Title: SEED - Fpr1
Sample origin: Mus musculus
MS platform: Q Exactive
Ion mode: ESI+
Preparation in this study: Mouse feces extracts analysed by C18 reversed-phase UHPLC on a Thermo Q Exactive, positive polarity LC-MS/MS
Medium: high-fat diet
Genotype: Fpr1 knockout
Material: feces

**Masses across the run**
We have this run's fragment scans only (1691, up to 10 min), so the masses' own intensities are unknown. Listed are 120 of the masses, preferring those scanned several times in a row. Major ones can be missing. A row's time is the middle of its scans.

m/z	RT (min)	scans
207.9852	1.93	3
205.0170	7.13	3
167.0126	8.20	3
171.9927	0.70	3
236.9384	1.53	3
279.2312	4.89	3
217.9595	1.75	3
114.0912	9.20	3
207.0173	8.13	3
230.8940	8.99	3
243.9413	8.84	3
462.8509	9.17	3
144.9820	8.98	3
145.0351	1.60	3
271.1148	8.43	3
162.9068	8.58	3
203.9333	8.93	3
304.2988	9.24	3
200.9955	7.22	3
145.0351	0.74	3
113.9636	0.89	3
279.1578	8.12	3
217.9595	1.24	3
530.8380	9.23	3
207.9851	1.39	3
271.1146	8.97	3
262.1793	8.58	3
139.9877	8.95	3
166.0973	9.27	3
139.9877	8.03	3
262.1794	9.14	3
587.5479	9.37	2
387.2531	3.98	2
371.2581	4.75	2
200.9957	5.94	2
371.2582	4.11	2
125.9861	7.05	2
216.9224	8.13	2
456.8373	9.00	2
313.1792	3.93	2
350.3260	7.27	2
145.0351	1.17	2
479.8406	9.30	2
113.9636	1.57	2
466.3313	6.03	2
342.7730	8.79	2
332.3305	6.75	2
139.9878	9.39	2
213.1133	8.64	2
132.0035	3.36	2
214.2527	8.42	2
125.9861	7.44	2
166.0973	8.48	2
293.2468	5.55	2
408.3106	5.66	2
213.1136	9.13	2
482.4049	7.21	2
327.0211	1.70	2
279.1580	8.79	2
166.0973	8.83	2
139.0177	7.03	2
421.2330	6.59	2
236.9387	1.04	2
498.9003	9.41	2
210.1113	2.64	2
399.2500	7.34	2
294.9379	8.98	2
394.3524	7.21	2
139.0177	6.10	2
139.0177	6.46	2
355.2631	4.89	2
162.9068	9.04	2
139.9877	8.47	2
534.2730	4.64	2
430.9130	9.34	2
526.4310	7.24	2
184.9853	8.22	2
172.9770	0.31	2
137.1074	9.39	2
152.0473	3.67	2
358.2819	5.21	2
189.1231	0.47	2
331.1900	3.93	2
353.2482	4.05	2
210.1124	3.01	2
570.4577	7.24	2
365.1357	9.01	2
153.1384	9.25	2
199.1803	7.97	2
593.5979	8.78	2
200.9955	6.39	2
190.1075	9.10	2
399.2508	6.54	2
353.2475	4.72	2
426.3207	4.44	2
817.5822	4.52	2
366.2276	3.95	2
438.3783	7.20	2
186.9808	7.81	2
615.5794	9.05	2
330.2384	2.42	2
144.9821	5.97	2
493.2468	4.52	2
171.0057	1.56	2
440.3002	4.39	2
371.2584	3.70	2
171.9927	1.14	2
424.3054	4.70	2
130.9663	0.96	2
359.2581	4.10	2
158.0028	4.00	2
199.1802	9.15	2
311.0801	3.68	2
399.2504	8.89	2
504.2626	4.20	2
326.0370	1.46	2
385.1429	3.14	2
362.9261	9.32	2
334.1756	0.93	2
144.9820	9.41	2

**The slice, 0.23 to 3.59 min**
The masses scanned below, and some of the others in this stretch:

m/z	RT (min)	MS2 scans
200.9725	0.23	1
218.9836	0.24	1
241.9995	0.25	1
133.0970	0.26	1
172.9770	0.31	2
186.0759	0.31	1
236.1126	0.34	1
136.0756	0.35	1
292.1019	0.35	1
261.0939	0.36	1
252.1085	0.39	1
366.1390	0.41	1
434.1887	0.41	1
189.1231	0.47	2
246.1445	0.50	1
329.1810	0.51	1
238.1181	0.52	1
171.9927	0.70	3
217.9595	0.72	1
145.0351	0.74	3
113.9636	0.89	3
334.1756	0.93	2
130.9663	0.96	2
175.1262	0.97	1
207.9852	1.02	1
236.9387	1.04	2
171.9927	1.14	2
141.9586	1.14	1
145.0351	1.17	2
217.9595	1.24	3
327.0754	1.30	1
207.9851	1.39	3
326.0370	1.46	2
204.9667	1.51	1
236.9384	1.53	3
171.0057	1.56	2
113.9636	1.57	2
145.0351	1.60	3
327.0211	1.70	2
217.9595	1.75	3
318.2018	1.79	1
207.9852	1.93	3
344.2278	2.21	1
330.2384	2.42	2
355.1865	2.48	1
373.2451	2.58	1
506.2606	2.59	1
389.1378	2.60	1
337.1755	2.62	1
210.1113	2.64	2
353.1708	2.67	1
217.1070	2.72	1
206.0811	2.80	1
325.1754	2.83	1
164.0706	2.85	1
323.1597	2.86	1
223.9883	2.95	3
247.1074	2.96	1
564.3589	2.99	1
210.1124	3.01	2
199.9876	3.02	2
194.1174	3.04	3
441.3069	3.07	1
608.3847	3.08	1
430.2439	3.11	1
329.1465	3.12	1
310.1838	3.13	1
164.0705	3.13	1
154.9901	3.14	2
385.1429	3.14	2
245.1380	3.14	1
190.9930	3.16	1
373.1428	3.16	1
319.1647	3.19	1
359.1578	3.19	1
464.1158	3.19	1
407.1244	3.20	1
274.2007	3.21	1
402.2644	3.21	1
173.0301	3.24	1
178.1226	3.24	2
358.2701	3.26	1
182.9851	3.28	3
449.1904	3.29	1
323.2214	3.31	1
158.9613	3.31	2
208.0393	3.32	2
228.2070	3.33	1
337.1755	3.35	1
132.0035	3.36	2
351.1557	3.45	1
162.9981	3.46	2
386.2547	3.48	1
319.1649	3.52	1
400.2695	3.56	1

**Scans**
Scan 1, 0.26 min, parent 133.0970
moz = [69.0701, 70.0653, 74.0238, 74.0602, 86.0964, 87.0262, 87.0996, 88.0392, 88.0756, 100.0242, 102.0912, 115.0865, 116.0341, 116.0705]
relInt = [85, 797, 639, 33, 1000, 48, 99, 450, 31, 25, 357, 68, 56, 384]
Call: Ion formula C5H13N2O2+; adduct and structure open. Confidence 1.00. Class: Carboxylic acids and derivatives.
Annotated peaks: 70.0653: C4H8N+ (CH5NO2 lost) | 74.0238: C2H4NO2+ (C3H9N lost) | 88.0392: C3H6NO2+ (C2H7N lost) | 115.0865: C5H11N2O+ (H2O lost) | 116.0705: C5H10NO2+ (NH3 lost)

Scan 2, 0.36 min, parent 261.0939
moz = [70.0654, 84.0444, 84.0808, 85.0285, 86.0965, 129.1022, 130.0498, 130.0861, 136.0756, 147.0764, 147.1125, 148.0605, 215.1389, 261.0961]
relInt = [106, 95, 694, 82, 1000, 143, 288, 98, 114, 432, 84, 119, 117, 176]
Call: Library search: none. Candidate ion formulas, none certain: C7H13N6O5+ 0.10. Fragments with one fitting formula: 136.0756 C8H10NO+, 130.0861 C6H12NO2+, 130.0498 C5H8NO3+, 129.1022 C6H13N2O+, 86.0965 C5H12N+, 85.0285 C4H5O2+, 84.0808 C5H10N+, 84.0444 C4H6NO+.

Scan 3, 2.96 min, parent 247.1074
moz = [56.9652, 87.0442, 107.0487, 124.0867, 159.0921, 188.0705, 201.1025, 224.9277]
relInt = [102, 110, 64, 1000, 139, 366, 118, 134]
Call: Ion formula C13H15N2O3+; adduct and structure open. A better scan would help confirm this. Much of the strong signal is not assigned to this ion.

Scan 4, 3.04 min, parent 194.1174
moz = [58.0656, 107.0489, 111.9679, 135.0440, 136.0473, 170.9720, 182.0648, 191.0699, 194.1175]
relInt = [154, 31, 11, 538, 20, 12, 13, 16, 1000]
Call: [M]+ of C11H16NO2; best candidate, uncertain: (4-carboxyphenyl)methyl-trimethylazanium, C[N+](C)(C)Cc1ccc(C(=O)O)cc1. Confidence 0.58.
Annotated peaks: 58.0656: C3H8N+ | 107.0489: C7H7O+ (C4H9NO lost) | 135.0440: C8H7O2+ (C3H9N lost) | 194.1175: C11H16NO2+ (precursor)
Structure candidates for C11H16NO2 [M]+, most likely first: 0.58 (4-carboxyphenyl)methyl-trimethylazanium, C[N+](C)(C)Cc1ccc(C(=O)O)cc1 | 0.06 (3-carboxyphenyl)methyl-trimethylazanium, C[N+](C)(C)Cc1cccc(C(=O)O)c1 | 0.36 none of these

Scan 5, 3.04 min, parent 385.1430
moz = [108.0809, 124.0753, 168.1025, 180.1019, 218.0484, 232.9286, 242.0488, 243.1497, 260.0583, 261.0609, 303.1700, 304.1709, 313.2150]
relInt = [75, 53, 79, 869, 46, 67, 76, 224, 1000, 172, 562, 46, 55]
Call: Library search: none. Candidate ion formulas, none certain: C17H25N2O6S+ 0.25. Fragments with one fitting formula: 168.1025 C9H14NO2+, 124.0753 C7H10NO+, 108.0809 C7H10N+.

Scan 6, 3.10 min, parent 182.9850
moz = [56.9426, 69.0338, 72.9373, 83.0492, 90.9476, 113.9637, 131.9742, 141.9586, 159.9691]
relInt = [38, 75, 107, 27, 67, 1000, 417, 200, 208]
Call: Likely inorganic or metal-containing ion. Confidence 0.80.

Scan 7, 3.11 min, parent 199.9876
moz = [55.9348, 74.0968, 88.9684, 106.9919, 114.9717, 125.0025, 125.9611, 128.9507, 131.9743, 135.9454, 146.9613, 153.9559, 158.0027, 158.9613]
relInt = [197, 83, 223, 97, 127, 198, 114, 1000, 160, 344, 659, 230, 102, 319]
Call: Likely inorganic or metal-containing ion. Confidence 0.80.

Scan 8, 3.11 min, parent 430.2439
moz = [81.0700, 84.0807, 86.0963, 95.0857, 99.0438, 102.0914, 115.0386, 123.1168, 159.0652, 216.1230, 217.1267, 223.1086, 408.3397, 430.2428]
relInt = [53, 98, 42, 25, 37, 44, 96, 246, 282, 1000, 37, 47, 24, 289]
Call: [M+H]+ of C21H35NO8, probably COC(=O)CCC(=O)OCCN1C(C)(C)CC(OC(=O)CCC(=O)OC)CC1(C)C. Confidence 0.77. Class: Carboxylic acids and derivatives.
Annotated peaks: 81.0700: C6H9+ | 84.0807: C5H10N+ tetrahydropyridinium (piperidine type) | 86.0963: C5H12N+ | 102.0914: C5H12NO+ | 115.0386: C5H7O3+ from *C(=O)CCC(=O)OC | 123.1168: C9H15+ | 159.0652: C7H11O4+ from *CCOC(=O)CCC(=O)OC | 216.1230: C10H18NO4+ | 430.2428: C21H36NO8+ (precursor)
Structure candidates for C21H35NO8 [M+H]+, most likely first: 0.77 COC(=O)CCC(=O)OCCN1C(C)(C)CC(OC(=O)CCC(=O)OC)CC1(C)C | 0.23 none of these

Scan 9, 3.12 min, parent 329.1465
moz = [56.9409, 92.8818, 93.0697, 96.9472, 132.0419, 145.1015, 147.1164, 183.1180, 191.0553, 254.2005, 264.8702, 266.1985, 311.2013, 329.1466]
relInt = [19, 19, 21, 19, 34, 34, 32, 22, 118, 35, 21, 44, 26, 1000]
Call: Tentative composition C16H22N2NaO4+. This ion alone may not settle the call. Confidence 0.69.
Annotated peaks: 93.0697: C7H9+ | 132.0419: C6H7NNaO+ | 145.1015: C11H13+ | 147.1164: C11H15+ | 191.0553: C8H10NNaO3+• | 329.1466: C16H22N2NaO4+ (precursor)

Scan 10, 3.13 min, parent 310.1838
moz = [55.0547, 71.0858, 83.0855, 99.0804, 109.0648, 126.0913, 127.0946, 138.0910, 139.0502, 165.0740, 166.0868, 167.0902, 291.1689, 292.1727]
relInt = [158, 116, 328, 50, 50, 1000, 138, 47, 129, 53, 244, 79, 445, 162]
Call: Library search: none. No formula scored well. Fragments with one fitting formula: 166.0868 C9H12NO2+, 126.0913 C7H12NO+, 83.0855 C6H11+, 71.0858 C5H11+, 55.0547 C4H7+.

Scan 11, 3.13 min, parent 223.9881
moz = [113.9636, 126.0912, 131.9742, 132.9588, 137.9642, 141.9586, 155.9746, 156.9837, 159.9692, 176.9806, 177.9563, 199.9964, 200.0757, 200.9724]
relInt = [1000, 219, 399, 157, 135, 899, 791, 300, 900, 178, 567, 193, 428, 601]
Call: Likely inorganic or metal-containing ion. Confidence 0.80.

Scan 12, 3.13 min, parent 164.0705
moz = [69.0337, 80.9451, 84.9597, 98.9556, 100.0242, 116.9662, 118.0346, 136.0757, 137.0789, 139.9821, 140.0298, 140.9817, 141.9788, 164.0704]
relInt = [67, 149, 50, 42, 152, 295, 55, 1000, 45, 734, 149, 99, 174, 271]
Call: Ion formula C9H10NO2+; adduct and structure open. This ion alone may not settle the call. Much of the strong signal is not assigned to this ion.

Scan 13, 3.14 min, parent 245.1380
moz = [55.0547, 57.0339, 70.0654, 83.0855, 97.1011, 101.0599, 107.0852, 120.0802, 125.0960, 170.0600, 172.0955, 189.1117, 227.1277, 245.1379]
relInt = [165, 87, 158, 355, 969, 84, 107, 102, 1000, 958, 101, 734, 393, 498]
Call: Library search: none. No formula scored well. Mass differences fit H2O to 227.1277, C6H10O5 to 83.0855. Fragments with one fitting formula: 125.0960 C8H13O+, 120.0802 C8H10N+, 107.0852 C8H11+, 101.0599 C5H9O2+, 97.1011 C7H13+, 83.0855 C6H11+, 70.0654 C4H8N+, 57.0339 C3H5O+, 55.0547 C4H7+.

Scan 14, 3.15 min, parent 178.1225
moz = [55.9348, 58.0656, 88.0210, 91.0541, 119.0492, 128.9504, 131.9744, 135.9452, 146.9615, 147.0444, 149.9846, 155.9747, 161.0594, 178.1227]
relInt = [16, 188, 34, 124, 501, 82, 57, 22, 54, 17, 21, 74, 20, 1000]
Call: [M]+ of C11H16NO, probably trimethyl(phenacyl)azanium, C[N+](C)(C)CC(=O)c1ccccc1. Confidence 0.74.
Annotated peaks: 58.0656: C3H8N+ dimethyliminium | 91.0541: C7H7+ (C4H9NO lost) | 119.0492: C8H7O+ from *CC(=O)c1ccccc1 | 178.1227: C11H16NO+ (precursor)
Structure candidates for C11H16NO [M]+, most likely first: 0.74 trimethyl(phenacyl)azanium, C[N+](C)(C)CC(=O)c1ccccc1 | 0.26 none of these

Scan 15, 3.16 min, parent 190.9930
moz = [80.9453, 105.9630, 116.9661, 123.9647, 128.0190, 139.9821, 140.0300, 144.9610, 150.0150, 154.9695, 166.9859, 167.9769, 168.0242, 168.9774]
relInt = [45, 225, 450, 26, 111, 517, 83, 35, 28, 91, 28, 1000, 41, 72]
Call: Likely inorganic or metal-containing ion. Confidence 0.80.

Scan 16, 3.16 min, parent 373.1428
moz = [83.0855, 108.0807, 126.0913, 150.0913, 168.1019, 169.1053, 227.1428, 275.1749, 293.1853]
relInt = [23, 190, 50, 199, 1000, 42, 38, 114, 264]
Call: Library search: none. Candidate ion formulas, none certain: C16H25N2O6S+ 0.66. If right, neutral C16H24N2O6S, [M+H]+. Assuming C16H25N2O6S+: assigned ions: 293.1853 C16H25N2O3+, 275.1749 C16H23N2O2+, 168.1019 C9H14NO2+, 150.0913 C9H12NO+, 126.0913 C7H12NO+, 108.0807 C7H10N+. Mass differences fit SO3 to 293.1853.

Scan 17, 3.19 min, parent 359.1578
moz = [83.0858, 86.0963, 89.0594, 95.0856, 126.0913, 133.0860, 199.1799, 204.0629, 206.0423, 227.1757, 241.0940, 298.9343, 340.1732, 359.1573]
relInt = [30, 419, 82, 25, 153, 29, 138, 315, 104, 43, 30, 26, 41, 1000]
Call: Tentative composition C17H24N2NaO5+. Confidence 0.66.
Annotated peaks: 83.0858: C6H11+ | 86.0963: C5H12N+ | 95.0856: C7H11+ | 126.0913: C7H12NO+ | 204.0629: C9H11NNaO3+ | 206.0423: C8H9NNaO4+ | 241.0940: C12H14N2NaO2+ | 359.1573: C17H24N2NaO5+ (precursor)

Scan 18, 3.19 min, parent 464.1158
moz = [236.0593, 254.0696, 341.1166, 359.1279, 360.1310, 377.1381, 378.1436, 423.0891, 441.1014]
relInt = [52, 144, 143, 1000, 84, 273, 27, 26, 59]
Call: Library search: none. Candidate ion formulas, none certain: C25H22NO6S+ 0.42.

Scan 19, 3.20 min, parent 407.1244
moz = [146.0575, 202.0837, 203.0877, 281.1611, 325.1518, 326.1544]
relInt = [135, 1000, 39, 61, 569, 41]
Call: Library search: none. Candidate ion formulas, none certain: C17H24N2NaO6S+ 0.10.

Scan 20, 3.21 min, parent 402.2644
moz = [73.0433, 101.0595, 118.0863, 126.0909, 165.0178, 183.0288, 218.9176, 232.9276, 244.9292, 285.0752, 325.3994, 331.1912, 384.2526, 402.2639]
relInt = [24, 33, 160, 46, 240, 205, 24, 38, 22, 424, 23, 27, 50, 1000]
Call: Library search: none. No formula scored well. Fragments with one fitting formula: 126.0909 C7H12NO+, 118.0863 C5H12NO2+, 101.0595 C5H9O2+.

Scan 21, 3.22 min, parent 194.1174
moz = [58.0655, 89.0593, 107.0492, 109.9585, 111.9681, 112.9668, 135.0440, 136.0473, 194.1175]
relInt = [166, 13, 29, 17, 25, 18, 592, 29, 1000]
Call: [M]+ of C11H16NO2; best candidate, uncertain: (4-carboxyphenyl)methyl-trimethylazanium, C[N+](C)(C)Cc1ccc(C(=O)O)cc1. Confidence 0.58.
Annotated peaks: 58.0655: C3H8N+ | 107.0492: C7H7O+ (C4H9NO lost) | 135.0440: C8H7O2+ (C3H9N lost) | 194.1175: C11H16NO2+ (precursor)
Structure candidates for C11H16NO2 [M]+, most likely first: 0.58 (4-carboxyphenyl)methyl-trimethylazanium, C[N+](C)(C)Cc1ccc(C(=O)O)cc1 | 0.06 (3-carboxyphenyl)methyl-trimethylazanium, C[N+](C)(C)Cc1cccc(C(=O)O)c1 | 0.36 none of these

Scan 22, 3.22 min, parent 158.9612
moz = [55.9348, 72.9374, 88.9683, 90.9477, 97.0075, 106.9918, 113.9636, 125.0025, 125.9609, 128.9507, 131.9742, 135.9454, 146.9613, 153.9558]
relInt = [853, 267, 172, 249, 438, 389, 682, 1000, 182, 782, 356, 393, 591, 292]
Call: Likely inorganic or metal-containing ion. Confidence 0.80.

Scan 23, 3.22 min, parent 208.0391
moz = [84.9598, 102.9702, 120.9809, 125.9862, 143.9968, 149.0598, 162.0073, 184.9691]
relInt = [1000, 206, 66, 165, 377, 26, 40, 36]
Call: Likely calcium adduct ion: CaC7H10N3O2+. Confidence 0.80.

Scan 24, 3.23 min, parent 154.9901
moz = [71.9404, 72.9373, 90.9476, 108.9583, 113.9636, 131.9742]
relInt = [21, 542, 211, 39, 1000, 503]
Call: Likely inorganic or metal-containing ion. Confidence 0.80.

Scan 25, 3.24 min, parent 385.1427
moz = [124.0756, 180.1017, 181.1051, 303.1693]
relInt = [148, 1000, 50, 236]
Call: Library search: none. Candidate ion formulas, none certain: C17H25N2O6S+ 0.67. If right, neutral C17H24N2O6S, [M+H]+. Assuming C17H25N2O6S+: assigned ions: 303.1693 C17H23N2O3+, 180.1017 C10H14NO2+, 124.0756 C7H10NO+.

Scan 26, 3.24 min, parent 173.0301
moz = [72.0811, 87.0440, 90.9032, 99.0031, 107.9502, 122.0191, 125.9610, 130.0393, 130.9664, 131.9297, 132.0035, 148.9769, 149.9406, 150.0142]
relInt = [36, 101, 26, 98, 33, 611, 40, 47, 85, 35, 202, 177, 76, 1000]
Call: Likely inorganic or metal-containing ion. A better scan would help confirm this. Confidence 0.78.

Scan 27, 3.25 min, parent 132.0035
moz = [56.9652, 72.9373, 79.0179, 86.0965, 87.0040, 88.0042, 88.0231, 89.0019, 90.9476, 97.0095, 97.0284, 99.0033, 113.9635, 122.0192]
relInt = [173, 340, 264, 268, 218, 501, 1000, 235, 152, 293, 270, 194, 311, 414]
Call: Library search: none. No formula scored well.

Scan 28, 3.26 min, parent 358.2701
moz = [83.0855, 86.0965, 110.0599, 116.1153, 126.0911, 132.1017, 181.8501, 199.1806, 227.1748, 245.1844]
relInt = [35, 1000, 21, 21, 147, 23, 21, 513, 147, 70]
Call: C18H36N3O4+; most likely C18H35N3O4 as [M+H]+. No structure assigned. Confidence 0.98.
Annotated peaks: 86.0965: C5H12N+ | 126.0911: C7H12NO+ | 199.1806: C11H23N2O+ | 227.1748: C12H23N2O2+
Structure candidates for C18H35N3O4 [M+H]+, most likely first: 0.15 Leu-leu-leu, CC(C)CC(N)C(=O)NC(CC(C)C)C(=O)NC(CC(C)C)C(=O)O | 0.04 Ile-Ile-Ile, CCC(C)C(N)C(=O)NC(C(=O)NC(C(=O)O)C(C)CC)C(C)CC | 0.81 none of these

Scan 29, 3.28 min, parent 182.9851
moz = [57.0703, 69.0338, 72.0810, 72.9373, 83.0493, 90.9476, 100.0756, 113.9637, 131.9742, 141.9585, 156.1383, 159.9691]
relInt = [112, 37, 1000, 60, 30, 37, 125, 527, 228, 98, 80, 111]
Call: Likely iron adduct ion: FeC5H7N2O2+. Confidence 0.82.

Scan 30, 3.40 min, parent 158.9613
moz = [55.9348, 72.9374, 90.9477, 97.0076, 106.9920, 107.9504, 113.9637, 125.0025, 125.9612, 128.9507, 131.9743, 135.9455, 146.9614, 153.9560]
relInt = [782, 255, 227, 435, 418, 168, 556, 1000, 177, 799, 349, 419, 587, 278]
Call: Likely salt cluster ion. Confidence 0.80.

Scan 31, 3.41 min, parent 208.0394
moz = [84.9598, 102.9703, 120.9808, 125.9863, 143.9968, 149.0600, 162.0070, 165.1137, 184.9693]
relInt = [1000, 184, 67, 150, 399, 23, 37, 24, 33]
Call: Likely calcium adduct ion: CaC7H10N3O2+. Confidence 0.80.

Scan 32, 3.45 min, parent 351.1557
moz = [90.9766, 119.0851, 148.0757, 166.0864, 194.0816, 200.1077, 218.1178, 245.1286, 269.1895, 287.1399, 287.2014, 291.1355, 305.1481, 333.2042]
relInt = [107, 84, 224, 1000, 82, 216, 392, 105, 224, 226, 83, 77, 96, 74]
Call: Tentative composition C17H23N2O6+. Confidence 0.53.
Annotated peaks: 119.0851: C9H11+ | 148.0757: C9H10NO+ | 166.0864: C9H12NO2+ | 194.0816: C10H12NO3+ | 200.1077: C13H14NO+ | 218.1178: C13H16NO2+ | 245.1286: C14H17N2O2+ | 287.1399: C16H19N2O3+ (CH2O2 + H2O lost)

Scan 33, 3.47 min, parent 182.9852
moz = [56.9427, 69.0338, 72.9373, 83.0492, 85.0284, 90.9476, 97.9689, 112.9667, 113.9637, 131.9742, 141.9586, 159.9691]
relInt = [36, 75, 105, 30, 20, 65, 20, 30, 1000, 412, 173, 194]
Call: Likely inorganic or metal-containing ion. Confidence 0.80.

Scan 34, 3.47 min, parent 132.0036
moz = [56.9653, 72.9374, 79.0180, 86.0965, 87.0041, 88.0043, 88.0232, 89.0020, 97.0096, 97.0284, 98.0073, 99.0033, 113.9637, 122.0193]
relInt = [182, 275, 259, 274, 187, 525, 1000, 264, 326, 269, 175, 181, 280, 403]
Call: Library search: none. No formula scored well.

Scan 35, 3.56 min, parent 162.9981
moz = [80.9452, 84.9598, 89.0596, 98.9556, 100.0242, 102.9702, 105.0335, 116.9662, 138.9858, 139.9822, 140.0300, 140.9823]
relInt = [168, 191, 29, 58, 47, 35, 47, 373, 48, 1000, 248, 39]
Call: Likely inorganic or metal-containing ion. Confidence 0.80.

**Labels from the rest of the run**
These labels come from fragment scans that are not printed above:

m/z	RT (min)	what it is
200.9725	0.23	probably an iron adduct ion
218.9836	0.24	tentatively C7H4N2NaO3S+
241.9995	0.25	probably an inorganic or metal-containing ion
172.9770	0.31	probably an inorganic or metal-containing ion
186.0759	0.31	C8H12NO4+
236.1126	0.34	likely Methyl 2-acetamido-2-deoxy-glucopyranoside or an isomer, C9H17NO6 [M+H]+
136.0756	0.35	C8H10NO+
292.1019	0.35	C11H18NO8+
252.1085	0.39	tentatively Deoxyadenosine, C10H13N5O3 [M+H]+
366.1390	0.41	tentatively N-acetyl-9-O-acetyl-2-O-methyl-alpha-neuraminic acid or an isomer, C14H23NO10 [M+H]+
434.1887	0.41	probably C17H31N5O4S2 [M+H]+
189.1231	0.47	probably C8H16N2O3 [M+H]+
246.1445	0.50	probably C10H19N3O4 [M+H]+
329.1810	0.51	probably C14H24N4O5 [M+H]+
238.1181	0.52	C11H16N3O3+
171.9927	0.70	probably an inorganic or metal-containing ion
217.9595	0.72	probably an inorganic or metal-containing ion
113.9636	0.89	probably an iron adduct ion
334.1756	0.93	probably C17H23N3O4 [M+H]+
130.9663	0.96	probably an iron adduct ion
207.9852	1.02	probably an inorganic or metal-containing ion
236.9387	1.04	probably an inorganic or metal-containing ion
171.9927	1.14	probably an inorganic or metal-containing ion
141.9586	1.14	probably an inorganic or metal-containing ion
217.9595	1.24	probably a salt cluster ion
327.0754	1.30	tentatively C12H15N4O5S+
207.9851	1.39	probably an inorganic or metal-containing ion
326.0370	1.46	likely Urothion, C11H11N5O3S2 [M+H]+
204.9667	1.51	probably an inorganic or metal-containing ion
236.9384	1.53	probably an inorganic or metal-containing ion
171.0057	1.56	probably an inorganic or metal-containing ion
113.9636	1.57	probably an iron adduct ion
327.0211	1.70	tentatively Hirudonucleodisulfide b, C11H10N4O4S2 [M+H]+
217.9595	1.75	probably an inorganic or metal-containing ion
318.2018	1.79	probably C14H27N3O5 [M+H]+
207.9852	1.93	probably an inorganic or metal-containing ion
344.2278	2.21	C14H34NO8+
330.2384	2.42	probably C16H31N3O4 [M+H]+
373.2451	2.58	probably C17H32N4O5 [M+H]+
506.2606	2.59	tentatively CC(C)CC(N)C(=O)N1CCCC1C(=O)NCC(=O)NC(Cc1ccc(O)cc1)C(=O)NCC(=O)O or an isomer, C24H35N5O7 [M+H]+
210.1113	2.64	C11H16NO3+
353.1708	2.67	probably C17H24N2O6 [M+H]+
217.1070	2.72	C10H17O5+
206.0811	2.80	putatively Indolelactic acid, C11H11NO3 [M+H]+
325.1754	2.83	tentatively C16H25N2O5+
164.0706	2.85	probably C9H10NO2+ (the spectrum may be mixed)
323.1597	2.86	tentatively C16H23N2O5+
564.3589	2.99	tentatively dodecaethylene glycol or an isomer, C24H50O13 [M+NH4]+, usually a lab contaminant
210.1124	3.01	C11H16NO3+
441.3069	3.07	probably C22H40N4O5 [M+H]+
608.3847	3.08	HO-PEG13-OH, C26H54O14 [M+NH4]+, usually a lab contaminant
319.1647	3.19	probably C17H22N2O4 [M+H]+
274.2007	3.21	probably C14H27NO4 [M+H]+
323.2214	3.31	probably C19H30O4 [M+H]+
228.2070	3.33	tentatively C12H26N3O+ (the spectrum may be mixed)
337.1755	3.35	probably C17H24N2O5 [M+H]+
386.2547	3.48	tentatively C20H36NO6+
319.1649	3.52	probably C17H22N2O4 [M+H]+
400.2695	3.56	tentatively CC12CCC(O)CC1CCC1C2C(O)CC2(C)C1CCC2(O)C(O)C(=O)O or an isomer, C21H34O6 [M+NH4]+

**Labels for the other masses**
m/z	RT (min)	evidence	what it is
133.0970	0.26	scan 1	C5H13N2O2+
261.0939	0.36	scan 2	not assigned
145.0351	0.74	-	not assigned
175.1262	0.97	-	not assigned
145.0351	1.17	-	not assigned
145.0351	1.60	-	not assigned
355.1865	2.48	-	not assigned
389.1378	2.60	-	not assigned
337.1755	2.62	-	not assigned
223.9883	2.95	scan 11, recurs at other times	probably an inorganic or metal-containing ion (perhaps background, or a peak's tail)
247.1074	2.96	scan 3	probably C13H15N2O3+ (the spectrum may be mixed)
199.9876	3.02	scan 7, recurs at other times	probably an inorganic or metal-containing ion (perhaps background, or a peak's tail)
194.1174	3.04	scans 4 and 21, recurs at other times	tentatively (4-carboxyphenyl)methyl-trimethylazanium, C11H16NO2 [M]+, usually a lab contaminant (perhaps background, or a peak's tail)
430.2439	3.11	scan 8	likely COC(=O)CCC(=O)OCCN1C(C)(C)CC(OC(=O)CCC(=O)OC)CC1(C)C, C21H35NO8 [M+H]+, usually a lab contaminant
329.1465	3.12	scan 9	tentatively C16H22N2NaO4+
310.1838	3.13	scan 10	not assigned
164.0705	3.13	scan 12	probably C9H10NO2+ (the spectrum may be mixed)
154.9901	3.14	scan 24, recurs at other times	probably an inorganic or metal-containing ion (perhaps background, or a peak's tail)
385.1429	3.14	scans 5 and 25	not assigned
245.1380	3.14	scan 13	not assigned
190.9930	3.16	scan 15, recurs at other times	probably an inorganic or metal-containing ion (perhaps background, or a peak's tail)
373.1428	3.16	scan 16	not assigned
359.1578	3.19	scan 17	tentatively C17H24N2NaO5+
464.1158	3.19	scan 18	not assigned
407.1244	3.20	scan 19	not assigned
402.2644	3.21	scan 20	not assigned
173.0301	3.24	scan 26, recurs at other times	probably an inorganic or metal-containing ion (perhaps background, or a peak's tail)
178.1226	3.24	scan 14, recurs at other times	likely trimethyl(phenacyl)azanium, C11H16NO [M]+ (perhaps background, or a peak's tail)
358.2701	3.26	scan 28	probably C18H35N3O4 [M+H]+
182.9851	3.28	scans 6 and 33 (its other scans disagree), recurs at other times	probably an inorganic or metal-containing ion (perhaps background, or a peak's tail)
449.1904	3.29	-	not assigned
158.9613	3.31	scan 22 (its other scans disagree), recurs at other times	probably an inorganic or metal-containing ion (perhaps background, or a peak's tail)
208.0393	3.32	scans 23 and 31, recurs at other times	probably a calcium adduct ion (perhaps background, or a peak's tail)
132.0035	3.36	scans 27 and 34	not assigned
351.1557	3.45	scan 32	tentatively C17H23N2O6+
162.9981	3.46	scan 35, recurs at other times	probably an inorganic or metal-containing ion (perhaps background, or a peak's tail)